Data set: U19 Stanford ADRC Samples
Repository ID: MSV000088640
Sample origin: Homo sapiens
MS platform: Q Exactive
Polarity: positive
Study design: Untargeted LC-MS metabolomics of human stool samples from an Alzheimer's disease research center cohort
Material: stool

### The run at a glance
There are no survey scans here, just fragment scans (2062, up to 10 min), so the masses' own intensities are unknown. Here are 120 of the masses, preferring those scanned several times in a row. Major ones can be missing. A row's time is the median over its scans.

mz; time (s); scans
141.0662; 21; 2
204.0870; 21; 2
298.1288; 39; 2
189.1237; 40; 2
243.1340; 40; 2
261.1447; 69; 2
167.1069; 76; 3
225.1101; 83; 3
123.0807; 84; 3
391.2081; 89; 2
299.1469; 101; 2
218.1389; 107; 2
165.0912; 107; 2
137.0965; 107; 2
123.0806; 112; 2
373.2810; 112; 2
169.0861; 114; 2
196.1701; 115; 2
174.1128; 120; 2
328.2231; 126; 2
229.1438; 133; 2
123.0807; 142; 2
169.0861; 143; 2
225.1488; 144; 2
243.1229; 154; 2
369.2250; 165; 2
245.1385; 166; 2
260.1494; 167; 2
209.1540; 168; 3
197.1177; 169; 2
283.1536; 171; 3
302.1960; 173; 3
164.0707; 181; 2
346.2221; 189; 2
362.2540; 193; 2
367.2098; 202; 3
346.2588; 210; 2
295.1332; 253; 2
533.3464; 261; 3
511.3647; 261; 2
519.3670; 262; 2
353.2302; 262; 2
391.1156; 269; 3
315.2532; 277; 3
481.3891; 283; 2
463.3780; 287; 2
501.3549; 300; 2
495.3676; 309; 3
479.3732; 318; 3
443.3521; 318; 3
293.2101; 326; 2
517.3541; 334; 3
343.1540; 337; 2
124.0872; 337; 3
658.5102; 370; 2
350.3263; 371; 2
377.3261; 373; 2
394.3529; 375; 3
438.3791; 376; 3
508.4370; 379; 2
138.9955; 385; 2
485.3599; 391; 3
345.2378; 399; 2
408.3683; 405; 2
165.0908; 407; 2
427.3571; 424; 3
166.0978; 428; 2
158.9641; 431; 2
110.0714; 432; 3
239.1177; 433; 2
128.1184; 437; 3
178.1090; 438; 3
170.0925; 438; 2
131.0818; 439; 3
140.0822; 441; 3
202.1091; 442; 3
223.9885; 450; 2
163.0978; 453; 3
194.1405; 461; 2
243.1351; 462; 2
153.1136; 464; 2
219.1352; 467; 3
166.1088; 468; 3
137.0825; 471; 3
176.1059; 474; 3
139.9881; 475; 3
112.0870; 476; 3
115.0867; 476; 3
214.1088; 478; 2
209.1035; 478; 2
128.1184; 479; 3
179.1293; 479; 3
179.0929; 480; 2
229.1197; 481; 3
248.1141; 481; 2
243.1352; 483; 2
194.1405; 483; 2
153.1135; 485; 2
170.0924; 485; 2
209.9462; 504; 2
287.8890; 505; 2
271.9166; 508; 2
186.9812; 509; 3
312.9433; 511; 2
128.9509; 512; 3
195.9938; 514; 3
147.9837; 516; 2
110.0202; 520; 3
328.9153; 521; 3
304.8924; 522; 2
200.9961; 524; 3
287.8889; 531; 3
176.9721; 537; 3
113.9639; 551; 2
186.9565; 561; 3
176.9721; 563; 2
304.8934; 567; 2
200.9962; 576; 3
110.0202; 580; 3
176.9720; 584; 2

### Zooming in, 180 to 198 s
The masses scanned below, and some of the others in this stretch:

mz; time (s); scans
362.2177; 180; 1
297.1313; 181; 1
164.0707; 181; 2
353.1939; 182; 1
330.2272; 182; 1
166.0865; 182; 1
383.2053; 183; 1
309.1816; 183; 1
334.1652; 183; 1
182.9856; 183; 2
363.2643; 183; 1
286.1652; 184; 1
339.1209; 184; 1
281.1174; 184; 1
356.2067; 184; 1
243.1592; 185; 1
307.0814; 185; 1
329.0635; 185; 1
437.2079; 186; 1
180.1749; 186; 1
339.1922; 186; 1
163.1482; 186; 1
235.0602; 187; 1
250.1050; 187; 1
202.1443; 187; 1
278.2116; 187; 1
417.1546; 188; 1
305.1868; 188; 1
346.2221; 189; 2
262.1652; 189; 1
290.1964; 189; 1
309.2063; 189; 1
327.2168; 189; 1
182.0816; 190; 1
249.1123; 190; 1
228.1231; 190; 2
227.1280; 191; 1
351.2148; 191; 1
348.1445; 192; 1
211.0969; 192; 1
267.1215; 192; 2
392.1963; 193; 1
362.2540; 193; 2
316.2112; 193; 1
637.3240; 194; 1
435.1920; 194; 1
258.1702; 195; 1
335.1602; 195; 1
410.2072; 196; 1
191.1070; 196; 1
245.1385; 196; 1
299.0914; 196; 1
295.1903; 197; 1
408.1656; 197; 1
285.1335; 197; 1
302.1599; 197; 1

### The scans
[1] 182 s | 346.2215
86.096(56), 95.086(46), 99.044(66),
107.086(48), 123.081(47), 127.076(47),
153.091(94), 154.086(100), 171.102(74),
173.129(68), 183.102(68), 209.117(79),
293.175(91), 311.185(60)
The ion is C17H32NO6+. (p = 0.99).
Peaks:
  95.086: C7H11+
  99.044: C5H7O2+
  107.086: C8H11+
  123.081: C8H11O+
  127.076: C7H11O2+
  153.091: C9H13O2+ (loss of C8H19NO4)
  154.086: C8H12NO2+ (loss of C9H20O4)
  171.102: C9H15O3+ (loss of C8H17NO3)
  183.102: C10H15O3+ (loss of C7H17NO3)
  293.175: C17H25O4+ (loss of 2 H2O + NH3)
  311.185: C17H27O5+ (loss of H2O + NH3)

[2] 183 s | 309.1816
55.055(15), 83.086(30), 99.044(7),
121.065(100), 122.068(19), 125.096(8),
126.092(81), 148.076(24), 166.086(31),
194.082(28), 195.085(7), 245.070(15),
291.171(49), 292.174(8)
Ion formula probably C16H25N2O4+. This scan alone may not settle the call. (p = 0.76).
Peaks:
  55.055: C4H7+
  83.086: C6H11+
  99.044: C5H7O2+
  121.065: C8H9O+ (loss of C8H16N2O3)
  125.096: C8H13O+ (loss of C8H12N2O3)
  126.092: C7H12NO+ (loss of C9H13NO3)
  148.076: C9H10NO+ (loss of C7H15NO3)
  166.086: C9H12NO2+ (loss of C7H13NO2)
  194.082: C10H12NO3+ (loss of C6H13NO)
  291.171: C16H23N2O3+ (loss of H2O)

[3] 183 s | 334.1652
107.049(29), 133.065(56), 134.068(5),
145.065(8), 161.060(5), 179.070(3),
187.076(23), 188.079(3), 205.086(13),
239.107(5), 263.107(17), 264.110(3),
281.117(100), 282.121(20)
C18H24NO5+; most likely C18H20O5 as [M+NH4]+. No structure assigned. (p = 0.98).
Peaks:
  107.049: C7H7O+
  133.065: C9H9O+
  145.065: C10H9O+ (loss of C8H15NO4)
  161.060: C10H9O2+ (loss of C8H15NO3)
  187.076: C12H11O2+ (loss of C6H13NO3)
  205.086: C12H13O3+ (loss of C6H11NO2)
  239.107: C16H15O2+
  263.107: C18H15O2+
  281.117: C18H17O3+ (loss of 2 H2O + NH3)

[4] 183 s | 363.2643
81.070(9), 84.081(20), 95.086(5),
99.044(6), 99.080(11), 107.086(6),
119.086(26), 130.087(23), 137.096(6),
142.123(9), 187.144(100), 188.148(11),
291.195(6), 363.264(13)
Ranked ion formulas (unconfirmed): C21H35N2O3+ 0.78. Top candidate: [M+H]+ of C21H34N2O3. If C21H35N2O3+: assigned ions: 291.195 C18H27O3+, 187.144 C9H19N2O2+, 142.123 C8H16NO+, 137.096 C9H13O+, 130.087 C6H12NO2+, 119.086 C9H11+, 107.086 C8H11+, 99.080 C6H11O+, 99.044 C5H7O2+, 95.086 C7H11+, 84.081 C5H10N+, 81.070 C6H9+.

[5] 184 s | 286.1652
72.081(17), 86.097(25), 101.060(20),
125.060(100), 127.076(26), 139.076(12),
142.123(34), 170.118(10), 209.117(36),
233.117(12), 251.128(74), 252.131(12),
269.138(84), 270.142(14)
The ion is C14H24NO5+. (p = 1.00).
Peaks:
  101.060: C5H9O2+ (loss of C9H15NO3)
  125.060: C7H9O2+ (loss of C7H15NO3)
  127.076: C7H11O2+ (loss of C7H13NO3)
  139.076: C8H11O2+ (loss of C6H13NO3)
  170.118: C9H16NO2+ (loss of C5H8O3)
  209.117: C12H17O3+ (loss of C2H7NO2)
  233.117: C14H17O3+ (loss of 2 H2O + NH3)
  251.128: C14H19O4+ (loss of H2O + NH3)
  269.138: C14H21O5+ (loss of NH3)

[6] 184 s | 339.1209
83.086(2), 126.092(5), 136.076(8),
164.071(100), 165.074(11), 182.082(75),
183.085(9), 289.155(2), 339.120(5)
Comes out with scan 3, and together they fit one molecule, C18H20O5, as [M+NH4]+ there and [M+Na]+ here. That would make the ion C18H20NaO5+.

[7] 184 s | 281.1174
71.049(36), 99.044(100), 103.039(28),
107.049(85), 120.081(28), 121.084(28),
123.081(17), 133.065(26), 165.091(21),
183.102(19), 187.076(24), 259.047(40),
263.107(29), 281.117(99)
Mass differences fit H2O to 263.107. Fragments with one fitting formula: 123.081 C8H11O+, 120.081 C8H10N+, 107.049 C7H7O+, 103.039 C4H7O3+, 99.044 C5H7O2+, 71.049 C4H7O+. Often a marker: 120.081 (phenylalanine immonium); isomers are possible.

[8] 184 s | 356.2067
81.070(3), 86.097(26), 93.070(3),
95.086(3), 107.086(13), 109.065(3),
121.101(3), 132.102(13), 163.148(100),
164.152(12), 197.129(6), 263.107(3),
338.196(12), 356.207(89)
The ion is C18H30NO6+. (p = 0.96). Likely class: Organooxygen compounds.
Peaks:
  86.097: C5H12N+
  107.086: C8H11+
  132.102: C6H14NO2+
  163.148: C12H19+ (loss of C6H11NO6)
  338.196: C18H28NO5+ (loss of H2O)
  356.207: precursor

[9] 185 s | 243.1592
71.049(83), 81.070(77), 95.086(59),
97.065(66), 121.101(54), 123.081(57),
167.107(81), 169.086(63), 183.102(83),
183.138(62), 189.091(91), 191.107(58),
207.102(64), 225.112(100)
Mass differences fit C2H4O2 to 183.138. Fragments with one fitting formula: 123.081 C8H11O+, 121.101 C9H13+, 97.065 C6H9O+, 95.086 C7H11+, 81.070 C6H9+, 71.049 C4H7O+.

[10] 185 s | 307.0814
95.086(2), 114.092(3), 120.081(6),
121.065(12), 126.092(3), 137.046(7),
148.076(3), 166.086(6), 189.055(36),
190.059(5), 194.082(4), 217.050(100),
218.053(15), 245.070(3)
C15H15O7+; most likely C15H14O7 as [M+H]+. No structure assigned. (p = 0.73).
Peaks:
  121.065: C8H9O+ (loss of C7H6O6)
  189.055: C11H9O3+ (loss of C4H6O4)
  217.050: C12H9O4+ (loss of C3H6O3)

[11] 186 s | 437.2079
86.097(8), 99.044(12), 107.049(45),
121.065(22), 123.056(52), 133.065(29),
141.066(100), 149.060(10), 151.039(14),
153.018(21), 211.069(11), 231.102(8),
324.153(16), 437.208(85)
Ion formula probably C25H29N2O5+. (p = 0.65).
Peaks:
  86.097: C5H12N+
  99.044: C5H7O2+
  107.049: C7H7O+
  121.065: C8H9O+
  123.056: C6H7N2O+
  133.065: C9H9O+
  141.066: C6H9N2O2+
  149.060: C9H9O2+
  151.039: C8H7O3+
  153.018: C7H5O4+
  231.102: C14H15O3+
  437.208: precursor

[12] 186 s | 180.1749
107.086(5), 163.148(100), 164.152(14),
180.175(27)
The ion is C12H22N+. (p = 1.00). Likely class: Organonitrogen compounds.
Peaks:
  107.086: C8H11+ (loss of C4H11N)
  163.148: C12H19+ (loss of NH3)
  180.175: precursor

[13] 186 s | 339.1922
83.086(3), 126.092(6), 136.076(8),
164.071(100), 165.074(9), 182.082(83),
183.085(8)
Ranked ion formulas (unconfirmed): C17H27N2O5+ 0.40. Fragments with one fitting formula: 136.076 C8H10NO+, 126.092 C7H12NO+.

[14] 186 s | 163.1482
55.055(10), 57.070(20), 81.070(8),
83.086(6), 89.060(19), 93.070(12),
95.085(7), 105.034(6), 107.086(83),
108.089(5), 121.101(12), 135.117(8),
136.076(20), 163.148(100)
The ion is C12H19+. (p = 0.99).
Peaks:
  55.055: C4H7+ (loss of C8H12)
  57.070: C4H9+ (loss of C8H10)
  81.070: C6H9+ (loss of C6H10)
  83.086: C6H11+ (loss of C6H8)
  93.070: C7H9+ (loss of C5H10)
  95.085: C7H11+ (loss of C5H8)
  107.086: C8H11+ (loss of C4H8)
  121.101: C9H13+ (loss of C3H6)
  135.117: C10H15+ (loss of C2H4)
  163.148: precursor

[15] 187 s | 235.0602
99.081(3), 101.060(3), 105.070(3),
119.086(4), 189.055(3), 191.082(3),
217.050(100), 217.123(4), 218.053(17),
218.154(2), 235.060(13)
C12H11O5+; most likely C12H10O5 as [M+H]+. No structure assigned. (p = 0.92).
Peaks:
  217.050: C12H9O4+ (loss of H2O)
  235.060: precursor

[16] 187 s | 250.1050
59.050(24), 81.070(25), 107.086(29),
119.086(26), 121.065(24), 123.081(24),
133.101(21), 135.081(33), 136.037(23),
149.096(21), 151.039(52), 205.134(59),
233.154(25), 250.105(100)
C11H17NNaO4+; most likely C11H17NO4 as [M+Na]+. No structure assigned. (p = 0.90). Likely class: Carboxylic acids and derivatives. Another ion of the same compound would help confirm this.
Peaks:
  59.050: C3H7O+ (loss of C8H10NNaO3)
  81.070: C6H9+ (loss of C5H8NNaO4)
  107.086: C8H11+ (loss of C3H6NNaO4)
  119.086: C9H11+ (loss of C2H6NNaO4)
  121.065: C8H9O+ (loss of C3H8NNaO3)
  123.081: C8H11O+ (loss of C3H6NNaO3)
  133.101: C10H13+ (loss of CH4NNaO4)
  135.081: C9H11O+ (loss of C2H6NNaO3)
  136.037: C5H7NNaO2+ (loss of C6H10O2)
  149.096: C10H13O+ (loss of CH4NNaO3)
  151.039: C8H7O3+
  250.105: precursor

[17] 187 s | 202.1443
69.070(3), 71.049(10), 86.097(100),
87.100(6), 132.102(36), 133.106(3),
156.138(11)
C10H20NO3+; most likely C10H19NO3 as [M+H]+. No structure assigned. (p = 1.00). Likely class: Carboxylic acids and derivatives.
Peaks:
  71.049: C4H7O+ (loss of C6H13NO2)
  86.097: C5H12N+ (loss of C5H8O3)
  132.102: C6H14NO2+ (loss of C4H6O)
  156.138: C9H18NO+ (loss of CH2O2)

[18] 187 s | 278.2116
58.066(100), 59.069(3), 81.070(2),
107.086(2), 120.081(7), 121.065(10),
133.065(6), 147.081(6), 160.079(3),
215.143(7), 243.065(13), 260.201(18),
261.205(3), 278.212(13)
Tentative: Venlafaxine (C17H27NO2, [M+H]+), COc1ccc(C(CN(C)C)C2(O)CCCCC2)cc1, or a close isomer. Alternative with the same formula: Zenidolol (Cc1ccc(OCC(O)C(C)NC(C)C)c2c1CCC2). Belongs to Benzenoids / Phenol ethers.
Peaks:
  58.066: C3H8N+
  107.086: C8H11+ (loss of C9H17NO2)
  121.065: C8H9O+ (loss of C9H19NO)
  147.081: C10H11O+ (loss of C7H17NO)
  215.143: C15H19O+
  260.201: C17H26NO+ (loss of H2O)
  278.212: precursor

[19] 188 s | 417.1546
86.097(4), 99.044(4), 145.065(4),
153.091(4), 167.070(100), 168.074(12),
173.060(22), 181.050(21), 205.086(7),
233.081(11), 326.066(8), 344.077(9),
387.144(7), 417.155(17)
The ion is C22H25O8+. (p = 0.97).
Peaks:
  145.065: C10H9O+
  167.070: C9H11O3+
  173.060: C11H9O2+
  181.050: C9H9O4+
  205.086: C12H13O3+
  233.081: C13H13O4+ (loss of C9H12O4)
  387.144: C21H23O7+ (loss of CH2O)
  417.155: precursor

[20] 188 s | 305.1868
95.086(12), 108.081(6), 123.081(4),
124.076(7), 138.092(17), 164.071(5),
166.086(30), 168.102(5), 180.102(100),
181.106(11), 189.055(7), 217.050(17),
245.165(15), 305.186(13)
The ion is C17H25N2O3+. (p = 0.98).
Peaks:
  95.086: C7H11+
  108.081: C7H10N+ (loss of C10H15NO3)
  123.081: C8H11O+ (loss of C9H14N2O2)
  124.076: C7H10NO+ (loss of C10H15NO2)
  138.092: C8H12NO+ (loss of C9H13NO2)
  164.071: C9H10NO2+ (loss of C8H15NO)
  166.086: C9H12NO2+ (loss of C8H13NO)
  168.102: C9H14NO2+ (loss of C8H11NO)
  180.102: C10H14NO2+ (loss of C7H11NO)
  189.055: C11H9O3+ (loss of C6H16N2)
  245.165: C15H21N2O+ (loss of C2H4O2)
  305.186: precursor

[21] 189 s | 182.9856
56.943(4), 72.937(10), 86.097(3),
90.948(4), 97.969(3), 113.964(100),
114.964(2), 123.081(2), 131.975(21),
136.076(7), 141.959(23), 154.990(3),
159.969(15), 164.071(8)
Likely inorganic or metal-containing ion. (p = 0.80)

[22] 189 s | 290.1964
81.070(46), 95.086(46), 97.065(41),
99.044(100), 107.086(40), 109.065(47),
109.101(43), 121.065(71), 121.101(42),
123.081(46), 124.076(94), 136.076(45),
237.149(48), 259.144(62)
Ion formula probably C14H28NO5+. (p = 0.81).
Peaks:
  81.070: C6H9+
  95.086: C7H11+ (loss of C7H17NO5)
  97.065: C6H9O+ (loss of C8H19NO4)
  99.044: C5H7O2+ (loss of C9H21NO3)
  107.086: C8H11+
  109.065: C7H9O+
  109.101: C8H13+ (loss of C6H15NO5)
  121.065: C8H9O+
  121.101: C9H13+
  123.081: C8H11O+
  237.149: C14H21O3+ (loss of 2 H2O + NH3)

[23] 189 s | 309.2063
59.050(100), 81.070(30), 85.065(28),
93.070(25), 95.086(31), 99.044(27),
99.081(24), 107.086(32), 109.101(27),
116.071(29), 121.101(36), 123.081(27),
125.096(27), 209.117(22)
The ion is C18H29O4+. (p = 0.98).
Peaks:
  59.050: C3H7O+
  81.070: C6H9+
  85.065: C5H9O+
  93.070: C7H9+
  95.086: C7H11+
  99.044: C5H7O2+
  99.081: C6H11O+
  107.086: C8H11+
  109.101: C8H13+
  121.101: C9H13+ (loss of C9H16O4)
  123.081: C8H11O+ (loss of C10H18O3)
  125.096: C8H13O+ (loss of C10H16O3)
  209.117: C12H17O3+ (loss of C6H12O)

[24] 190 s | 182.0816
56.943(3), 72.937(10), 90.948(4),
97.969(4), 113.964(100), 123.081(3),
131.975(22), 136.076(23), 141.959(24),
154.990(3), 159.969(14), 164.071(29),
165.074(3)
Ion formula probably C9H12NO3+. Some main peaks are unassigned, so the spectrum may be mixed.

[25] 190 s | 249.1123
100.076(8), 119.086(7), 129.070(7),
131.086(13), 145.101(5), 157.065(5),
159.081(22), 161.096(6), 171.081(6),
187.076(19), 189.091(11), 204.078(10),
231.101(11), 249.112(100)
The ion is C14H17O4+. (p = 1.00).
Peaks:
  119.086: C9H11+ (loss of C5H6O4)
  129.070: C10H9+ (loss of C4H8O4)
  131.086: C10H11+ (loss of C4H6O4)
  145.101: C11H13+ (loss of C3H4O4)
  157.065: C11H9O+ (loss of C3H8O3)
  159.081: C11H11O+ (loss of C3H6O3)
  161.096: C11H13O+ (loss of C3H4O3)
  171.081: C12H11O+ (loss of C2H6O3)
  187.076: C12H11O2+ (loss of C2H6O2)
  189.091: C12H13O2+ (loss of C2H4O2)
  204.078: C12H12O3+•
  231.101: C14H15O3+ (loss of H2O)
  249.112: precursor

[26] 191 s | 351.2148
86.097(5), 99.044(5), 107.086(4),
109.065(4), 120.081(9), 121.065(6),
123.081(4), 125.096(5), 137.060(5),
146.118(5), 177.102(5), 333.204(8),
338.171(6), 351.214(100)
Mass differences fit H2O to 333.204. Fragments with one fitting formula: 146.118 C7H16NO2+, 137.060 C8H9O2+, 125.096 C8H13O+, 123.081 C8H11O+, 121.065 C8H9O+, 120.081 C8H10N+, 109.065 C7H9O+, 107.086 C8H11+, 99.044 C5H7O2+, 86.097 C5H12N+. Often a marker: 120.081 (phenylalanine immonium), 86.097 (leucine or isoleucine immonium); isomers are possible.

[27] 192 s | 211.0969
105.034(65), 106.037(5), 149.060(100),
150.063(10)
[M+H]+ of C11H14O4; a weak lead is 2-(2-Hydroxyethoxy)ethyl benzoate, O=C(OCCOCCO)c1ccccc1 or something close to it. (p = 0.52). Likely class: Benzene and substituted derivatives.
Peaks:
  105.034: C7H5O+ (loss of C4H10O3)
  149.060: C9H9O2+ (loss of C2H6O2)
Candidates for C11H14O4 [M+H]+, with the chance of each:
  2-(2-Hydroxyethoxy)ethyl benzoate, O=C(OCCOCCO)c1ccccc1: 0.44
  something else: 0.56

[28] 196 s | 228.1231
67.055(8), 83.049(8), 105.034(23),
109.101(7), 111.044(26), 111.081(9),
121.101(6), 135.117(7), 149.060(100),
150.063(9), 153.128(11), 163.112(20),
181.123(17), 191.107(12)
Elutes with scan 27, and together they fit one molecule, C11H14O4, as [M+H]+ there and [M+NH4]+ here. So this ion is probably C11H18NO4+.
Peaks:
  67.055: C5H7+ (loss of C6H11NO4)
  83.049: C5H7O+ (loss of C6H11NO3)
  105.034: C7H5O+
  109.101: C8H13+ (loss of C3H5NO4)
  111.044: C6H7O2+ (loss of C5H11NO2)
  111.081: C7H11O+ (loss of C4H7NO3)
  121.101: C9H13+ (loss of C2H5NO4)
  135.117: C10H15+ (loss of CH3NO4)
  149.060: C9H9O2+
  153.128: C10H17O+ (loss of CHNO3)
Candidates for C11H14O4 [M+NH4]+, with the chance of each:
  2-(2-Hydroxyethoxy)ethyl benzoate, O=C(OCCOCCO)c1ccccc1: 0.44
  something else: 0.56

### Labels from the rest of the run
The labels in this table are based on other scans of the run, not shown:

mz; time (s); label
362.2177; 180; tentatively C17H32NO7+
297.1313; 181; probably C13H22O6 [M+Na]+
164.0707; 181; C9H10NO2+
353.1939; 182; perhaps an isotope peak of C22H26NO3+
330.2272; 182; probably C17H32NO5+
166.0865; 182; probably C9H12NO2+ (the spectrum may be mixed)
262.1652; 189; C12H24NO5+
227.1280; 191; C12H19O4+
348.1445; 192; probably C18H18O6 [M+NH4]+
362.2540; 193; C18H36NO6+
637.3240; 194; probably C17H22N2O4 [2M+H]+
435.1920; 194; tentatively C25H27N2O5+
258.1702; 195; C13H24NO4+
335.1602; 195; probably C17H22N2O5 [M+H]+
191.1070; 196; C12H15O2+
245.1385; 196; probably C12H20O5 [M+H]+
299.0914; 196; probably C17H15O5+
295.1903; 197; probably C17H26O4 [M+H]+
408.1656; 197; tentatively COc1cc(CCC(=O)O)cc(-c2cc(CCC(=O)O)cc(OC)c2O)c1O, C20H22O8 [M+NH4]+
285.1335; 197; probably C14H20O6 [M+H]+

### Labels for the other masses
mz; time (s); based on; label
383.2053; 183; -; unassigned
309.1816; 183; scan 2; tentatively C16H25N2O4+
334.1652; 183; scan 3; probably C18H20O5 [M+NH4]+
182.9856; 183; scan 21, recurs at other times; probably an inorganic or metal-containing ion (perhaps background, or a peak's tail)
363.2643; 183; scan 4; unassigned
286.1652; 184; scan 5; C14H24NO5+
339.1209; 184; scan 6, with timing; probably [M+Na]+ of the molecule that gives 334.1652 (C18H20O5)
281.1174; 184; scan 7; unassigned
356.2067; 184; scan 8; C18H30NO6+
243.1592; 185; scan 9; unassigned
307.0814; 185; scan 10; probably C15H14O7 [M+H]+
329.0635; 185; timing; probably [M+Na]+ of the molecule that gives 307.0814 (C15H14O7)
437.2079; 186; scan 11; tentatively C25H29N2O5+
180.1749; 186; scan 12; C12H22N+
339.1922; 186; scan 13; unassigned
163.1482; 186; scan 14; C12H19+
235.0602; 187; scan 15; probably C12H10O5 [M+H]+
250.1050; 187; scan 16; probably C11H17NO4 [M+Na]+
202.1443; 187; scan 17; probably C10H19NO3 [M+H]+
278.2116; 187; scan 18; tentatively Venlafaxine or an isomer, C17H27NO2 [M+H]+
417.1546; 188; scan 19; C22H25O8+
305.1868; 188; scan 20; C17H25N2O3+
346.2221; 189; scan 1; C17H32NO6+
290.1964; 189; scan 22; tentatively C14H28NO5+
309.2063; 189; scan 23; C18H29O4+
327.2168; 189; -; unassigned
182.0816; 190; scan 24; tentatively C9H12NO3+ (the spectrum may be mixed)
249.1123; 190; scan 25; C14H17O4+
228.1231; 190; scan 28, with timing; probably [M+NH4]+ of the molecule that gives 211.0969 (tentatively 2-(2-Hydroxyethoxy)ethyl benzoate or an isomer), usually a lab contaminant
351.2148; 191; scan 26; unassigned
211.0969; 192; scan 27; tentatively 2-(2-Hydroxyethoxy)ethyl benzoate or an isomer, C11H14O4 [M+H]+, usually a lab contaminant
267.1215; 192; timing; probably [M+Na]+ of the molecule that gives 245.1385 (C12H20O5)
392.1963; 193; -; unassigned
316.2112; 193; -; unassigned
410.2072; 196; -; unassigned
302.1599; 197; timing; probably [M+NH4]+ of the molecule that gives 285.1335 (C14H20O6)

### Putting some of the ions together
- At 183 s, 2 masses probably come from one molecule, C18H20O5: 334.1652 [M+NH4]+ and 339.1209 [M+Na]+.
- At 185 s, 2 masses probably come from one molecule, C15H14O7: 307.0814 [M+H]+ and 329.0635 [M+Na]+.
- At 192 s, 2 masses probably come from one molecule, tentatively 2-(2-Hydroxyethoxy)ethyl benzoate or an isomer (C11H14O4), usually a lab contaminant: 211.0969 [M+H]+ and 228.1231 [M+NH4]+.
- At 196 s, 2 masses probably come from one molecule, C12H20O5: 245.1385 [M+H]+ and 267.1215 [M+Na]+.
- At 197 s, 2 masses probably come from one molecule, C14H20O6: 285.1335 [M+H]+ and 302.1599 [M+NH4]+.